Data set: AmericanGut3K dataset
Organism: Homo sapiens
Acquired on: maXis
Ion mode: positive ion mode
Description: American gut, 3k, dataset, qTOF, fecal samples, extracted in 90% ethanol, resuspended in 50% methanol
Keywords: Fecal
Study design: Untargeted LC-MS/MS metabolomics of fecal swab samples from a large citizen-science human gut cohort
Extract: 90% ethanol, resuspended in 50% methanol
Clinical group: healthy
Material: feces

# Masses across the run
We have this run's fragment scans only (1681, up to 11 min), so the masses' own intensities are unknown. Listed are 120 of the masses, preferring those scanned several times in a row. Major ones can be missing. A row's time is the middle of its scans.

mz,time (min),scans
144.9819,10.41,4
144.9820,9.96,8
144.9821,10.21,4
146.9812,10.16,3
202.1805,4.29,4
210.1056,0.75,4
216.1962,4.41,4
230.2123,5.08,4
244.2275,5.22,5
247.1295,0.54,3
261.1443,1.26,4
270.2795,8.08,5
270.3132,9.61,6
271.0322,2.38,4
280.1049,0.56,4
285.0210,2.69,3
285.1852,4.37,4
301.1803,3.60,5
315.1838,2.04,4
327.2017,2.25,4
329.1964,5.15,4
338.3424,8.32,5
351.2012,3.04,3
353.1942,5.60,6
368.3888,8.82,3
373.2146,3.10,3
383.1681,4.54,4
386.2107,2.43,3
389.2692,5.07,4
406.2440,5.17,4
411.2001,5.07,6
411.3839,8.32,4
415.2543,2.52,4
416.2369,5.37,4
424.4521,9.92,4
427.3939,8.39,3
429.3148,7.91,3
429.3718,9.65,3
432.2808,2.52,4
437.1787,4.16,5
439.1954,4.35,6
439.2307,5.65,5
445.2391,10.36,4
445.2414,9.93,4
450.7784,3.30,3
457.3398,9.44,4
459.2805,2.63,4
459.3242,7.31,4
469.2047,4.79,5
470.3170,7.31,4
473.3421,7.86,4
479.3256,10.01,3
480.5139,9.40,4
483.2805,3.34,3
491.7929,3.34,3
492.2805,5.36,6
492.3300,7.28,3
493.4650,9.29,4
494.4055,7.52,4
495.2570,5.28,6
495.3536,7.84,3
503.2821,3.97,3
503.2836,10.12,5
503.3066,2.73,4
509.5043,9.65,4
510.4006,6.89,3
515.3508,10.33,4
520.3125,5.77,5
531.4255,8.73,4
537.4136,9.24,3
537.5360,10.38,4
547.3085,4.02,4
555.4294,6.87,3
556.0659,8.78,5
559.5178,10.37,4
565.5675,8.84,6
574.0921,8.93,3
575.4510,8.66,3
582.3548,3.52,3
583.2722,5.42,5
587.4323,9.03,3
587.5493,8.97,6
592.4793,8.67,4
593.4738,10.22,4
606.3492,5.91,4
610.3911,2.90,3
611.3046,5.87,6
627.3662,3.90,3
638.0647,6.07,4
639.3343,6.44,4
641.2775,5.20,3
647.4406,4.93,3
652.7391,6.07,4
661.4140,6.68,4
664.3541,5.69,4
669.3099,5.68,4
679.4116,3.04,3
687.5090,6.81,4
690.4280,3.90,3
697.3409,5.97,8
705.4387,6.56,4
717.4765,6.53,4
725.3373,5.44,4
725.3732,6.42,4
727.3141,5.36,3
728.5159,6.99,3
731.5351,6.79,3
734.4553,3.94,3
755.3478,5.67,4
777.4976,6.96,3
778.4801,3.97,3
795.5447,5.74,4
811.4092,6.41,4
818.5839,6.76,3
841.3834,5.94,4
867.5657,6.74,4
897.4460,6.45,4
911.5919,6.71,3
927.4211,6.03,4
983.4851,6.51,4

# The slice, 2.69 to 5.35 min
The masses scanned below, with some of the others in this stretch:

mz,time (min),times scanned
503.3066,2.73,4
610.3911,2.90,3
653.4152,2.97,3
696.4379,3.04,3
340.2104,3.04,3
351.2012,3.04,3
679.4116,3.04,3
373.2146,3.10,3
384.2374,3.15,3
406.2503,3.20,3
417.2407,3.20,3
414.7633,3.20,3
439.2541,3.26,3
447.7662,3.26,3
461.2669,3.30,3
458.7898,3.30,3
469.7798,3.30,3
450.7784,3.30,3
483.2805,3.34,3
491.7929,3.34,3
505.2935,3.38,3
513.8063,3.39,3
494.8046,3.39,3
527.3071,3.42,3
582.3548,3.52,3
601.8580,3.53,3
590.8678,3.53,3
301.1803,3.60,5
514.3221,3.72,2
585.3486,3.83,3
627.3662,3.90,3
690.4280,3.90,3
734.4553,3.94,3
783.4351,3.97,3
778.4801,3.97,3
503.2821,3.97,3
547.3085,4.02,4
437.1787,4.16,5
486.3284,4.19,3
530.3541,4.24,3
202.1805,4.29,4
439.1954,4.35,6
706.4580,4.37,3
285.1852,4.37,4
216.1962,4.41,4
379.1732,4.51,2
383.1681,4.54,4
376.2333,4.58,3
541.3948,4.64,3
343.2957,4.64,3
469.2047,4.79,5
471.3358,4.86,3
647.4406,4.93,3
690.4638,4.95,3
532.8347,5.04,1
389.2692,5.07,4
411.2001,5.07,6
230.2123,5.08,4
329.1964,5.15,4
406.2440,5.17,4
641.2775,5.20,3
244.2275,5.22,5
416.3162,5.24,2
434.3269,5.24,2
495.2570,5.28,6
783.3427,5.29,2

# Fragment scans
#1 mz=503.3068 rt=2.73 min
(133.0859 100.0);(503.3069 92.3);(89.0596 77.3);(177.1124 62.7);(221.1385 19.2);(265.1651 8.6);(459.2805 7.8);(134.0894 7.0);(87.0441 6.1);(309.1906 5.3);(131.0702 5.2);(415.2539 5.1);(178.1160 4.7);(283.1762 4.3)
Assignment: undecaethylene glycol, C22H46O12, [M+H]+, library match (level 2). SMILES C(COCCOCCOCCOCCOCCOCCO)OCCOCCOCCOCCO.
Fragment ions:
- 503.3069 C22H47O12+ (precursor)
- 459.2805 C20H43O11+ (C2H4O lost)
- 283.1762 C12H27O7+ (*OCCOCCOCCOCCOCCOCCO)
- 265.1651 C12H25O6+ (*CCOCCOCCOCCOCCOCCO)
- 221.1385 C10H21O5+ (*CCOCCOCCOCCOCCO)
- 177.1124 C8H17O4+ (*CCOCCOCCOCCO)
- 131.0702 C6H11O3+
- 89.0596 C4H9O2+ (*CCOCCO)
- 87.0441 C4H7O2+

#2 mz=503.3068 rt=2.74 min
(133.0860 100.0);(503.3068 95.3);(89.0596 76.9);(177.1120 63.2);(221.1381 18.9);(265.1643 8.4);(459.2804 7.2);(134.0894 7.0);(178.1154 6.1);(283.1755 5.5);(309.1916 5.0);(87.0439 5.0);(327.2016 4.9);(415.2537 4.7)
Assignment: Neutral formula C22H46O12 ([M+H]+); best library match undecaethylene glycol, SMILES C(COCCOCCOCCO)OCCOCCOCCOCCOCCOCCOCCO.
Fragment ions:
- 503.3068 C22H47O12+ (precursor)
- 459.2804 C20H43O11+ (C2H4O lost)
- 327.2016 C14H31O8+ (*OCCOCCOCCOCCOCCOCCOCCO)
- 283.1755 C12H27O7+ (*OCCOCCOCCOCCOCCOCCO)
- 265.1643 C12H25O6+ (*CCOCCOCCOCCOCCOCCO)
- 221.1381 C10H21O5+ (*CCOCCOCCOCCOCCO)
- 177.1120 C8H17O4+ (*CCOCCOCCOCCO)
- 89.0596 C4H9O2+ (*CCOCCO)
- 87.0439 C4H7O2+

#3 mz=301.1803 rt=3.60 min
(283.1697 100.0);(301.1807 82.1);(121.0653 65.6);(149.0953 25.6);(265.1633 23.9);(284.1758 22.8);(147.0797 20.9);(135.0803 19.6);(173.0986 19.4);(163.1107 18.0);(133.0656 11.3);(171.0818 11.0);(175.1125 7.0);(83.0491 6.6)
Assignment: Ion formula C19H25O3+; adduct and structure open. Class: Steroids and steroid derivatives.
Fragment ions:
- 301.1807 C19H25O3+ (precursor)
- 283.1697 C19H23O2+ (H2O lost)
- 175.1125 C12H15O+
- 163.1107 C11H15O+
- 149.0953 C10H13O+
- 147.0797 C10H11O+
- 135.0803 C9H11O+
- 133.0656 C9H9O+
- 121.0653 C8H9O+
- 83.0491 C5H7O+

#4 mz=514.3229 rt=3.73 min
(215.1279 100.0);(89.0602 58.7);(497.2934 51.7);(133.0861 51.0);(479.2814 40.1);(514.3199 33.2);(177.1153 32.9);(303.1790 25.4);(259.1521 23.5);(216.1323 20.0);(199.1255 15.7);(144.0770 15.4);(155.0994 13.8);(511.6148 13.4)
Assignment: Ion formula C23H48NO11+; adduct and structure open.
Fragment ions:
- 514.3199 C23H48NO11+ (precursor)
- 497.2934 C23H45O11+ (NH3 lost)
- 479.2814 C23H43O10+ (H2O + NH3 lost)
- 259.1521 C13H23O5+
- 215.1279 C11H19O4+
- 177.1153 C11H15NO+•
- 89.0602 C4H9O2+

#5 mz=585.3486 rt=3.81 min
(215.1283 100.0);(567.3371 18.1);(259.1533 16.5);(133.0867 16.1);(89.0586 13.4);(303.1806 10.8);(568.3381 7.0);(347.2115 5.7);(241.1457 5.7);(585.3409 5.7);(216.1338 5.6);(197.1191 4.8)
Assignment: C27H53O13+; most likely C27H52O13 as [M+H]+. No structure assigned.
Fragment ions:
- 585.3409 C27H53O13+ (precursor)
- 567.3371 C27H51O12+ (H2O lost)
- 303.1806 C15H27O6+
- 259.1533 C13H23O5+
- 215.1283 C11H19O4+
- 89.0586 C4H9O2+
Possible structures for C27H52O13 [M+H]+ (probability):
- O=C(O)CCCCCCCC(=O)OCCOCCOCCOCCOCCOCCOCCOCCOCCO (in silico) (0.17)
- O=C(CCCCCCCC(=O)OCCOCCOCCOCCOCCO)OCCOCCOCCOCCO (in silico) (0.04)
- none of these (0.79)

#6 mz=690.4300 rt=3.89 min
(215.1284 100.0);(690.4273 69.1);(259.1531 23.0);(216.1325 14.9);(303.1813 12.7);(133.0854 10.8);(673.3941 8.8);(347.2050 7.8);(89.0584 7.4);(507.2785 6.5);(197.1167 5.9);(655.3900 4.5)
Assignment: C31H64NO15+; most likely C31H60O15 as [M+NH4]+. No structure assigned.
Fragment ions:
- 690.4273 C31H64NO15+ (precursor)
- 655.3900 C31H59O14+ (H2O + NH3 lost)
- 347.2050 C17H31O7+
- 303.1813 C15H27O6+
- 259.1531 C13H23O5+
- 215.1284 C11H19O4+
- 197.1167 C11H17O3+
Possible structures for C31H60O15 [M+NH4]+ (probability):
- O=C(O)CCCCCCCC(=O)OCCOCCOCCOCCOCCOCCOCCOCCOCCOCCOCCO (in silico) (0.19)
- none of these (0.81)

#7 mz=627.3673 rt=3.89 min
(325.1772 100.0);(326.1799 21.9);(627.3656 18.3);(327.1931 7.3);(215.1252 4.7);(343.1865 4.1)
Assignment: Ion formula C38H52NaO6+; adduct and structure open.
Fragment ions:
- 627.3656 C38H52NaO6+ (precursor)
- 343.1865 C19H28NaO4+
- 215.1252 C9H20NaO4+

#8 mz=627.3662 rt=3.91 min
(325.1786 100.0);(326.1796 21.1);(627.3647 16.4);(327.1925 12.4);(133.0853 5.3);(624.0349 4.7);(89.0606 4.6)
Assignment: Ion formula C38H52NaO6+; adduct and structure open.
Fragment ions:
- 627.3647 C38H52NaO6+ (precursor)
- 327.1925 C19H28NaO3+

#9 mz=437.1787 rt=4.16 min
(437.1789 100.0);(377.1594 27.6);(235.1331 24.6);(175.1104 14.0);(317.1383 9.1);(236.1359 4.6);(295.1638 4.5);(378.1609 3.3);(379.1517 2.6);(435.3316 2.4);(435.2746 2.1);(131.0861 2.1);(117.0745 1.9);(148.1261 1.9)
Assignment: C20H30NaO9+; most likely C20H30O9 as [M+Na]+. No structure assigned. Class: Carboxylic acids and derivatives.
Fragment ions:
- 437.1789 C20H30NaO9+ (precursor)
- 377.1594 C20H25O7+
- 317.1383 C18H21O5+
- 235.1331 C14H19O3+
- 175.1104 C12H15O+
- 131.0861 C10H11+
Possible structures for C20H30O9 [M+Na]+ (probability):
- C=C(CCOC(C)=O)CC1CC(OC(C)=O)C(OC(C)=O)C(CCOC(C)=O)O1 (0.11)
- CC(=O)OC(C)CC(CC(CC1CC2CC(CC(=O)O2)O1)OC(C)=O)OC(C)=O (in silico) (0.09)
- CC(=O)OC(C)CC(CC(CC1CC(OC(C)=O)C=CO1)OC(C)=O)OC(C)=O (in silico) (0.05)
- C=CC(CC(COC(C)=O)OC(C)=O)OC(C=C)CC(COC(C)=O)OC(C)=O (0.04)
- none of these (0.71)

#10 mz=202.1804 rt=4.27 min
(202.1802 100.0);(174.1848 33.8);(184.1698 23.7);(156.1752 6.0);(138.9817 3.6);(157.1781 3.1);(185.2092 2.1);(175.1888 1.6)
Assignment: C11H24NO2+; most likely C11H23NO2 as [M+H]+. No structure assigned.
Fragment ions:
- 202.1802 C11H24NO2+ (precursor)
- 184.1698 C11H22NO+ (H2O lost)
- 174.1848 C10H24NO+ (CO lost)
- 156.1752 C10H22N+ (CH2O2 lost)
Possible structures for C11H23NO2 [M+H]+ (probability):
- CCCCCCCCN(C=O)CCO (in silico) (0.18)
- none of these (0.82)

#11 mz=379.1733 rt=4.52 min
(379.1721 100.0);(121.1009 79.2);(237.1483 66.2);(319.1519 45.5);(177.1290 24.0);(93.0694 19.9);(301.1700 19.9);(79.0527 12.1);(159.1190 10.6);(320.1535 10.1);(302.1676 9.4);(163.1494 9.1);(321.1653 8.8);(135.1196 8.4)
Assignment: C18H28NaO7+; most likely C18H28O7 as [M+Na]+. No structure assigned.
Fragment ions:
- 379.1721 C18H28NaO7+ (precursor)
- 321.1653 C16H26NaO5+ (C2H2O2 lost)
- 319.1519 C16H24NaO5+ (C2H4O2 lost)
- 237.1483 C14H21O3+
- 121.1009 C9H13+
- 93.0694 C7H9+

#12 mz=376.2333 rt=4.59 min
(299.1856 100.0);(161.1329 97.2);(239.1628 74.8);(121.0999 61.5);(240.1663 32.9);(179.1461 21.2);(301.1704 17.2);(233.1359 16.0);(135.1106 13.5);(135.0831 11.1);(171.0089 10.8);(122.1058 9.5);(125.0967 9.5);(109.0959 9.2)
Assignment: C18H34NO7+; most likely C18H30O7 as [M+NH4]+. No structure assigned.
Fragment ions:
- 299.1856 C16H27O5+ (C2H7NO2 lost)
- 239.1628 C14H23O3+
- 161.1329 C12H17+
- 125.0967 C8H13O+
- 121.0999 C9H13+

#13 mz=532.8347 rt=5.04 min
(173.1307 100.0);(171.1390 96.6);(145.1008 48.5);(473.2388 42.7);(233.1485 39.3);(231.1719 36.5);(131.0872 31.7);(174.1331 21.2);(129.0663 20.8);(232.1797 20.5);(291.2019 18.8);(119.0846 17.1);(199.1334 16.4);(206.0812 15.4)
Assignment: Fragments with one fitting formula: 145.1008 C11H13+, 119.0846 C9H11+.

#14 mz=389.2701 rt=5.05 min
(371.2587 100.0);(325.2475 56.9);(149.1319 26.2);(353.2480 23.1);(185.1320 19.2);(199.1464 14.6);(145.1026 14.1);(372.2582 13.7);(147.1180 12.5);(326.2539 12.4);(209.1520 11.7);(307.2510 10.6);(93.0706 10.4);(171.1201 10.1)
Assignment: C24H37O4+; most likely C24H36O4 as [M+H]+. No structure assigned.
Fragment ions:
- 371.2587 C24H35O3+ (H2O lost)
- 353.2480 C24H33O2+ (2 H2O lost)
- 209.1520 C13H21O2+
- 185.1320 C14H17+
- 149.1319 C11H17+
- 93.0706 C7H9+
Possible structures for C24H36O4 [M+H]+ (probability):
- 3,12-Diketocholanic acid, CC(CCC(=O)O)C1CCC2C3CCC4CC(=O)CCC4(C)C3CC(=O)C12C (0.31)
- none of these (0.69)

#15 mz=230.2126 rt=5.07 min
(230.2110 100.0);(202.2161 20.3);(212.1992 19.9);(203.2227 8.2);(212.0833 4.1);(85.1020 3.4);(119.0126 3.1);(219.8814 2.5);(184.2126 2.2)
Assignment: C13H28NO2+; most likely C13H27NO2 as [M+H]+. No structure assigned.
Fragment ions:
- 230.2110 C13H28NO2+ (precursor)
- 212.1992 C13H26NO+ (H2O lost)
- 202.2161 C12H28NO+ (CO lost)
- 85.1020 C6H13+

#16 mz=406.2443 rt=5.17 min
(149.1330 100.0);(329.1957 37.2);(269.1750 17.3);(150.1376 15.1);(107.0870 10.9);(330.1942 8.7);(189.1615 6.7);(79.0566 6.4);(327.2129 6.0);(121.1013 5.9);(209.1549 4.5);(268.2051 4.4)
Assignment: C19H36NO8+; most likely C19H32O8 as [M+NH4]+. No structure assigned.
Fragment ions:
- 329.1957 C17H29O6+ (C2H7NO2 lost)
- 269.1750 C15H25O4+
- 149.1330 C11H17+
- 121.1013 C9H13+

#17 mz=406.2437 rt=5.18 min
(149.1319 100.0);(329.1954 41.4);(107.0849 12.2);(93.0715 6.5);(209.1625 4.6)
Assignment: C19H36NO8+; most likely C19H32O8 as [M+NH4]+. No structure assigned.
Fragment ions:
- 329.1954 C17H29O6+ (C2H7NO2 lost)
- 149.1319 C11H17+
- 107.0849 C8H11+

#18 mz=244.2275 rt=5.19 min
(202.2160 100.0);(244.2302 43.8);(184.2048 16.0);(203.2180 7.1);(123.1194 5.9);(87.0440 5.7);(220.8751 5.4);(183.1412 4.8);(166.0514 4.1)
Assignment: C14H30NO2+; most likely C14H29NO2 as [M+H]+. No structure assigned. Class: Carboxylic acids and derivatives.
Fragment ions:
- 202.2160 C12H28NO+ (C2H2O lost)
- 184.2048 C12H26N+ (C2H4O2 lost)
- 87.0440 C4H7O2+
Possible structures for C14H29NO2 [M+H]+ (probability):
- CCCCCCCCCCN(CCO)C(C)=O (in silico) (0.21)
- none of these (0.79)

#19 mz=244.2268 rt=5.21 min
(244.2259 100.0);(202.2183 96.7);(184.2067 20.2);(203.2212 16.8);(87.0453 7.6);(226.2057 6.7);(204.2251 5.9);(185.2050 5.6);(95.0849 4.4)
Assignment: Ion formula C14H30NO2+; adduct and structure open. A better scan would help confirm this.

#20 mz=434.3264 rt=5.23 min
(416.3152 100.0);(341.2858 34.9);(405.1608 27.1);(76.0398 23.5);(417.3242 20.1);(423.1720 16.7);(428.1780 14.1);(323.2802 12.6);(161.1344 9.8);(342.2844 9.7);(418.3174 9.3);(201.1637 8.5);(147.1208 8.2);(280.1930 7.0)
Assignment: Likely Glycolithocholic acid, CC(CCC(=O)NCC(=O)O)C1CCC2C3CCC4CC(O)CCC4(C)C3CCC12C or a close isomer (C26H43NO4, [M+H]+). A better scan would help confirm this.
Fragment ions:
- 417.3242 C26H43NO3+•
- 416.3152 C26H42NO3+ (H2O lost)
- 201.1637 C15H21+
- 76.0398 C2H6NO2+
Possible structures for C26H43NO4 [M+H]+ (probability):
- Glycolithocholic acid, CC(CCC(=O)NCC(=O)O)C1CCC2C3CCC4CC(O)CCC4(C)C3CCC12C (0.31)
- none of these (0.69)

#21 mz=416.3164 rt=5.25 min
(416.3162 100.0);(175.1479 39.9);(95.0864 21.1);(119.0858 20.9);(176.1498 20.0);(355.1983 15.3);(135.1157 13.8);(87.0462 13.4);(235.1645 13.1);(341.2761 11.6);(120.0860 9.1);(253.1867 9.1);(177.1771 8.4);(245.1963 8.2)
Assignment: Ion formula C26H42NO3+; adduct and structure open.

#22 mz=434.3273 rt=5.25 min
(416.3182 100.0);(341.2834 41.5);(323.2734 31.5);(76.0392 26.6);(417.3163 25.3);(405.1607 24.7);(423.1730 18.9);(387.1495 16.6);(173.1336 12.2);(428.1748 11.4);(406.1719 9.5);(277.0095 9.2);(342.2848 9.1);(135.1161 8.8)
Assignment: Ion formula C26H44NO4+; adduct and structure open. A better scan would help confirm this.

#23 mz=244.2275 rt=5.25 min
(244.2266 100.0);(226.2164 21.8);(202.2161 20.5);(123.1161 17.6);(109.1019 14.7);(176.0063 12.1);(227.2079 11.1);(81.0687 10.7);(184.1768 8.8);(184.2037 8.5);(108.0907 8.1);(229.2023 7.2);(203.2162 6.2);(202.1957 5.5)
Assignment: C14H30NO2+; most likely C14H29NO2 as [M+H]+. No structure assigned.
Fragment ions:
- 244.2266 C14H30NO2+ (precursor)
- 226.2164 C14H28NO+ (H2O lost)
- 202.2161 C12H28NO+ (C2H2O lost)
- 123.1161 C9H15+
- 109.1019 C8H13+
- 81.0687 C6H9+
Possible structures for C14H29NO2 [M+H]+ (probability):
- 3-dehydrotetradecasphinganine, CCCCCCCCCCCC(=O)C(N)CO (0.05)
- Cyclohexylmethyl-2,3-dihydroxy-5-methyl-hexylamide, CC(C)CC(O)C(O)C(N)CC1CCCCC1 (0.05)
- N-lauroylethanolamine, CCCCCCCCCCCC(=O)NCCO (0.04)
- none of these (0.86)

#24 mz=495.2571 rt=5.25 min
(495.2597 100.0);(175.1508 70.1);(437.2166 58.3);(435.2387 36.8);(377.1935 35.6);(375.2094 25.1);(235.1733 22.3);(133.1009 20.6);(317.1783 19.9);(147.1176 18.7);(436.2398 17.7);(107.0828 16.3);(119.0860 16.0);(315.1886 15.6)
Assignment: Fragments with one fitting formula: 147.1176 C11H15+, 119.0860 C9H11+.

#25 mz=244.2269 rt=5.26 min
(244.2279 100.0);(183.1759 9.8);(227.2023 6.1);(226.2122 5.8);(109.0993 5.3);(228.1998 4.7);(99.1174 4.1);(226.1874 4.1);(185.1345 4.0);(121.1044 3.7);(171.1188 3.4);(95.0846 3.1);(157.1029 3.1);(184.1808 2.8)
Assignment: Ion formula C14H30NO2+; adduct and structure open.

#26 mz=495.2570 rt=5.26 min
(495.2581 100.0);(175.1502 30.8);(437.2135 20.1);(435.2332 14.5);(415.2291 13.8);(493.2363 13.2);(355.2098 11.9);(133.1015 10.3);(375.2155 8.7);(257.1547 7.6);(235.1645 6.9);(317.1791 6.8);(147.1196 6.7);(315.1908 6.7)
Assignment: Best ion formula, uncertain: C24H40NaO9+. A better scan would help confirm this.

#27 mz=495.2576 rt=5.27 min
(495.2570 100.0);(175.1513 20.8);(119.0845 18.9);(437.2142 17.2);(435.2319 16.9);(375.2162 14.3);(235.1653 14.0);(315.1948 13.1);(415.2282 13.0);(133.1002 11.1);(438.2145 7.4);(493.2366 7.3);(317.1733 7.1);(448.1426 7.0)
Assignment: Best ion formula, uncertain: C24H40NaO9+. A better scan would help confirm this.
Fragment ions:
- 495.2570 C24H40NaO9+ (precursor)
- 435.2319 C22H36NaO7+ (C2H4O2 lost)
- 415.2282 C19H36NaO8+ (C5H4O lost)
- 375.2162 C22H31O5+
- 317.1733 C17H26NaO4+
- 235.1653 C13H24NaO2+
- 119.0845 C9H11+

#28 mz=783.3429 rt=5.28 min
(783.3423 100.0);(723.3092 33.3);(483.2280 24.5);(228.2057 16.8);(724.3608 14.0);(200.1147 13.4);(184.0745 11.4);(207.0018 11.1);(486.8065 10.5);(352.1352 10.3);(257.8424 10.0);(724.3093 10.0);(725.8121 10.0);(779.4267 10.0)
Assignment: Not annotated.

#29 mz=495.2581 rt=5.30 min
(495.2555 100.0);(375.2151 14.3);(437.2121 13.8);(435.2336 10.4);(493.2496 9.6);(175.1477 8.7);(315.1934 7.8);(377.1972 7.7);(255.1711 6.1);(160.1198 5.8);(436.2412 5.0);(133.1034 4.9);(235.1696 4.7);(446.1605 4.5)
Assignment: Best ion formula, uncertain: C24H40NaO9+. A better scan would help confirm this.
Fragment ions:
- 437.2121 C21H34NaO8+ (C3H6O lost)
- 436.2412 C22H37NaO7+•
- 435.2336 C22H36NaO7+ (C2H4O2 lost)
- 377.1972 C21H29O6+
- 315.1934 C18H28NaO3+
- 255.1711 C16H24NaO+
- 235.1696 C15H23O2+
- 175.1477 C13H19+

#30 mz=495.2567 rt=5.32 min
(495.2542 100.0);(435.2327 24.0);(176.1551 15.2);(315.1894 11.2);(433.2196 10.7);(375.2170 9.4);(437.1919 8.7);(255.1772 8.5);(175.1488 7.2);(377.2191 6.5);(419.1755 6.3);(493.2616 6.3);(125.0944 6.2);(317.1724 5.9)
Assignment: Best ion formula, uncertain: C24H40NaO9+. A better scan would help confirm this.

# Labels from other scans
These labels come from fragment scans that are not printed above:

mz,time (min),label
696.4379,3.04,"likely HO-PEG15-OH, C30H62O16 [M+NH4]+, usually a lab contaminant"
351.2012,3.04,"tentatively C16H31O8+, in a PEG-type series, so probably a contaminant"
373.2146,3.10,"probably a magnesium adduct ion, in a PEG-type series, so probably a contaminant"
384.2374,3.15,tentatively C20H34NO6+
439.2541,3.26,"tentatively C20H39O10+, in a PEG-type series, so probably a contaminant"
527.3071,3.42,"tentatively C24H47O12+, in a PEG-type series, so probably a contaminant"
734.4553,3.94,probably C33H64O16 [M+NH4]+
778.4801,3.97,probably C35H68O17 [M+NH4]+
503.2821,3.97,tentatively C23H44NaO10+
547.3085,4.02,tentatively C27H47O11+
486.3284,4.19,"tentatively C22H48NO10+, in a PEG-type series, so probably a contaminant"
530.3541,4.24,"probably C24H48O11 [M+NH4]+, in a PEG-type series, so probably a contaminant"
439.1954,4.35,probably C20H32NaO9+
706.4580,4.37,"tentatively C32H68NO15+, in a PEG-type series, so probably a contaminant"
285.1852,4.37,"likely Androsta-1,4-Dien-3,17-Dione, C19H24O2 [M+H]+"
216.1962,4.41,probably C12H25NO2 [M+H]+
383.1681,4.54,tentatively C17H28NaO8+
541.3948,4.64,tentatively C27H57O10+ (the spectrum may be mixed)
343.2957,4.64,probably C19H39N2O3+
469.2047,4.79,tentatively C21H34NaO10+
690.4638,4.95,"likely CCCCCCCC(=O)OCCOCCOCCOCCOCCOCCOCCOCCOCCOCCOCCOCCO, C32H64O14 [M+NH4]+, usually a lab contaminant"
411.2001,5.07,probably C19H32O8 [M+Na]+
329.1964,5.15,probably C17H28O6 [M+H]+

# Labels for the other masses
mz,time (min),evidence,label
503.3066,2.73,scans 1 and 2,"putatively undecaethylene glycol, C22H46O12 [M+H]+, usually a lab contaminant"
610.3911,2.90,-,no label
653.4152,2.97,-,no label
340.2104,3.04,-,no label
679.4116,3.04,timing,"probably [M+H]+ of the molecule that gives 696.4379 (likely HO-PEG15-OH), usually a lab contaminant"
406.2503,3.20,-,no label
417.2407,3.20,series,"likely an ethoxylated polymer, in a series with steps of C2H4O"
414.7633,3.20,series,"likely an ethoxylated polymer, in a series with steps of C2H4O"
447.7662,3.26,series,"likely an ethoxylated polymer, in a series with steps of C2H4O"
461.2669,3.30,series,"likely an ethoxylated polymer, in a series with steps of C2H4O"
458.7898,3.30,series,"likely an ethoxylated polymer, in a series with steps of C2H4O"
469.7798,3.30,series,"likely an ethoxylated polymer, in a series with steps of C2H4O"
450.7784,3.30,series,"likely an ethoxylated polymer, in a series with steps of C2H4O"
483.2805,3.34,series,"likely an ethoxylated polymer, in a series with steps of C2H4O"
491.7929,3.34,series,"likely an ethoxylated polymer, in a series with steps of C2H4O"
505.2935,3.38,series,"likely an ethoxylated polymer, in a series with steps of C2H4O"
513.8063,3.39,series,"likely an ethoxylated polymer, in a series with steps of C2H4O"
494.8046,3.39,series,"likely an ethoxylated polymer, in a series with steps of C2H4O"
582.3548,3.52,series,"likely an ethoxylated polymer, in a series with steps of C2H4O"
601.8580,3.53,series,"likely an ethoxylated polymer, in a series with steps of C2H4O"
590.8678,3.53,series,"likely an ethoxylated polymer, in a series with steps of C2H4O"
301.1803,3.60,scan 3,C19H25O3+
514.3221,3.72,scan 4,C23H48NO11+
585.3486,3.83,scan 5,probably C27H52O13 [M+H]+
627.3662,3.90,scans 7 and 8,C38H52NaO6+
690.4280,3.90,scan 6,probably C31H60O15 [M+NH4]+
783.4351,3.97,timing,probably [M+Na]+ of the molecule that gives 778.4801 (C35H68O17)
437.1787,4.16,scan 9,probably C20H30O9 [M+Na]+
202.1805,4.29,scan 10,probably C11H23NO2 [M+H]+
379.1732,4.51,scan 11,probably C18H28O7 [M+Na]+
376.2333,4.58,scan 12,probably C18H30O7 [M+NH4]+
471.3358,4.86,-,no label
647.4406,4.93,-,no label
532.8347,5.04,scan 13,no label
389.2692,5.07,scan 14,probably C24H36O4 [M+H]+
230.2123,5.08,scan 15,probably C13H27NO2 [M+H]+
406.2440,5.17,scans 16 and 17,probably C19H32O8 [M+NH4]+
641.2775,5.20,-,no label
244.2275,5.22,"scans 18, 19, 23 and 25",probably C14H29NO2 [M+H]+
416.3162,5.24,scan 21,probably C26H42NO3+
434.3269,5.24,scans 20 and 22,"likely Glycolithocholic acid or an isomer, C26H43NO4 [M+H]+"
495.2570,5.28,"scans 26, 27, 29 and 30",tentatively C24H40NaO9+
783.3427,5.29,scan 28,no label

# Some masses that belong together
- At 3.04 min, 2 masses probably come from one molecule, likely HO-PEG15-OH (C30H62O16), usually a lab contaminant: 696.4379 [M+NH4]+ and 679.4116 [M+H]+.
- At 3.97 min, 2 masses probably come from one molecule, C35H68O17: 778.4801 [M+NH4]+ and 783.4351 [M+Na]+.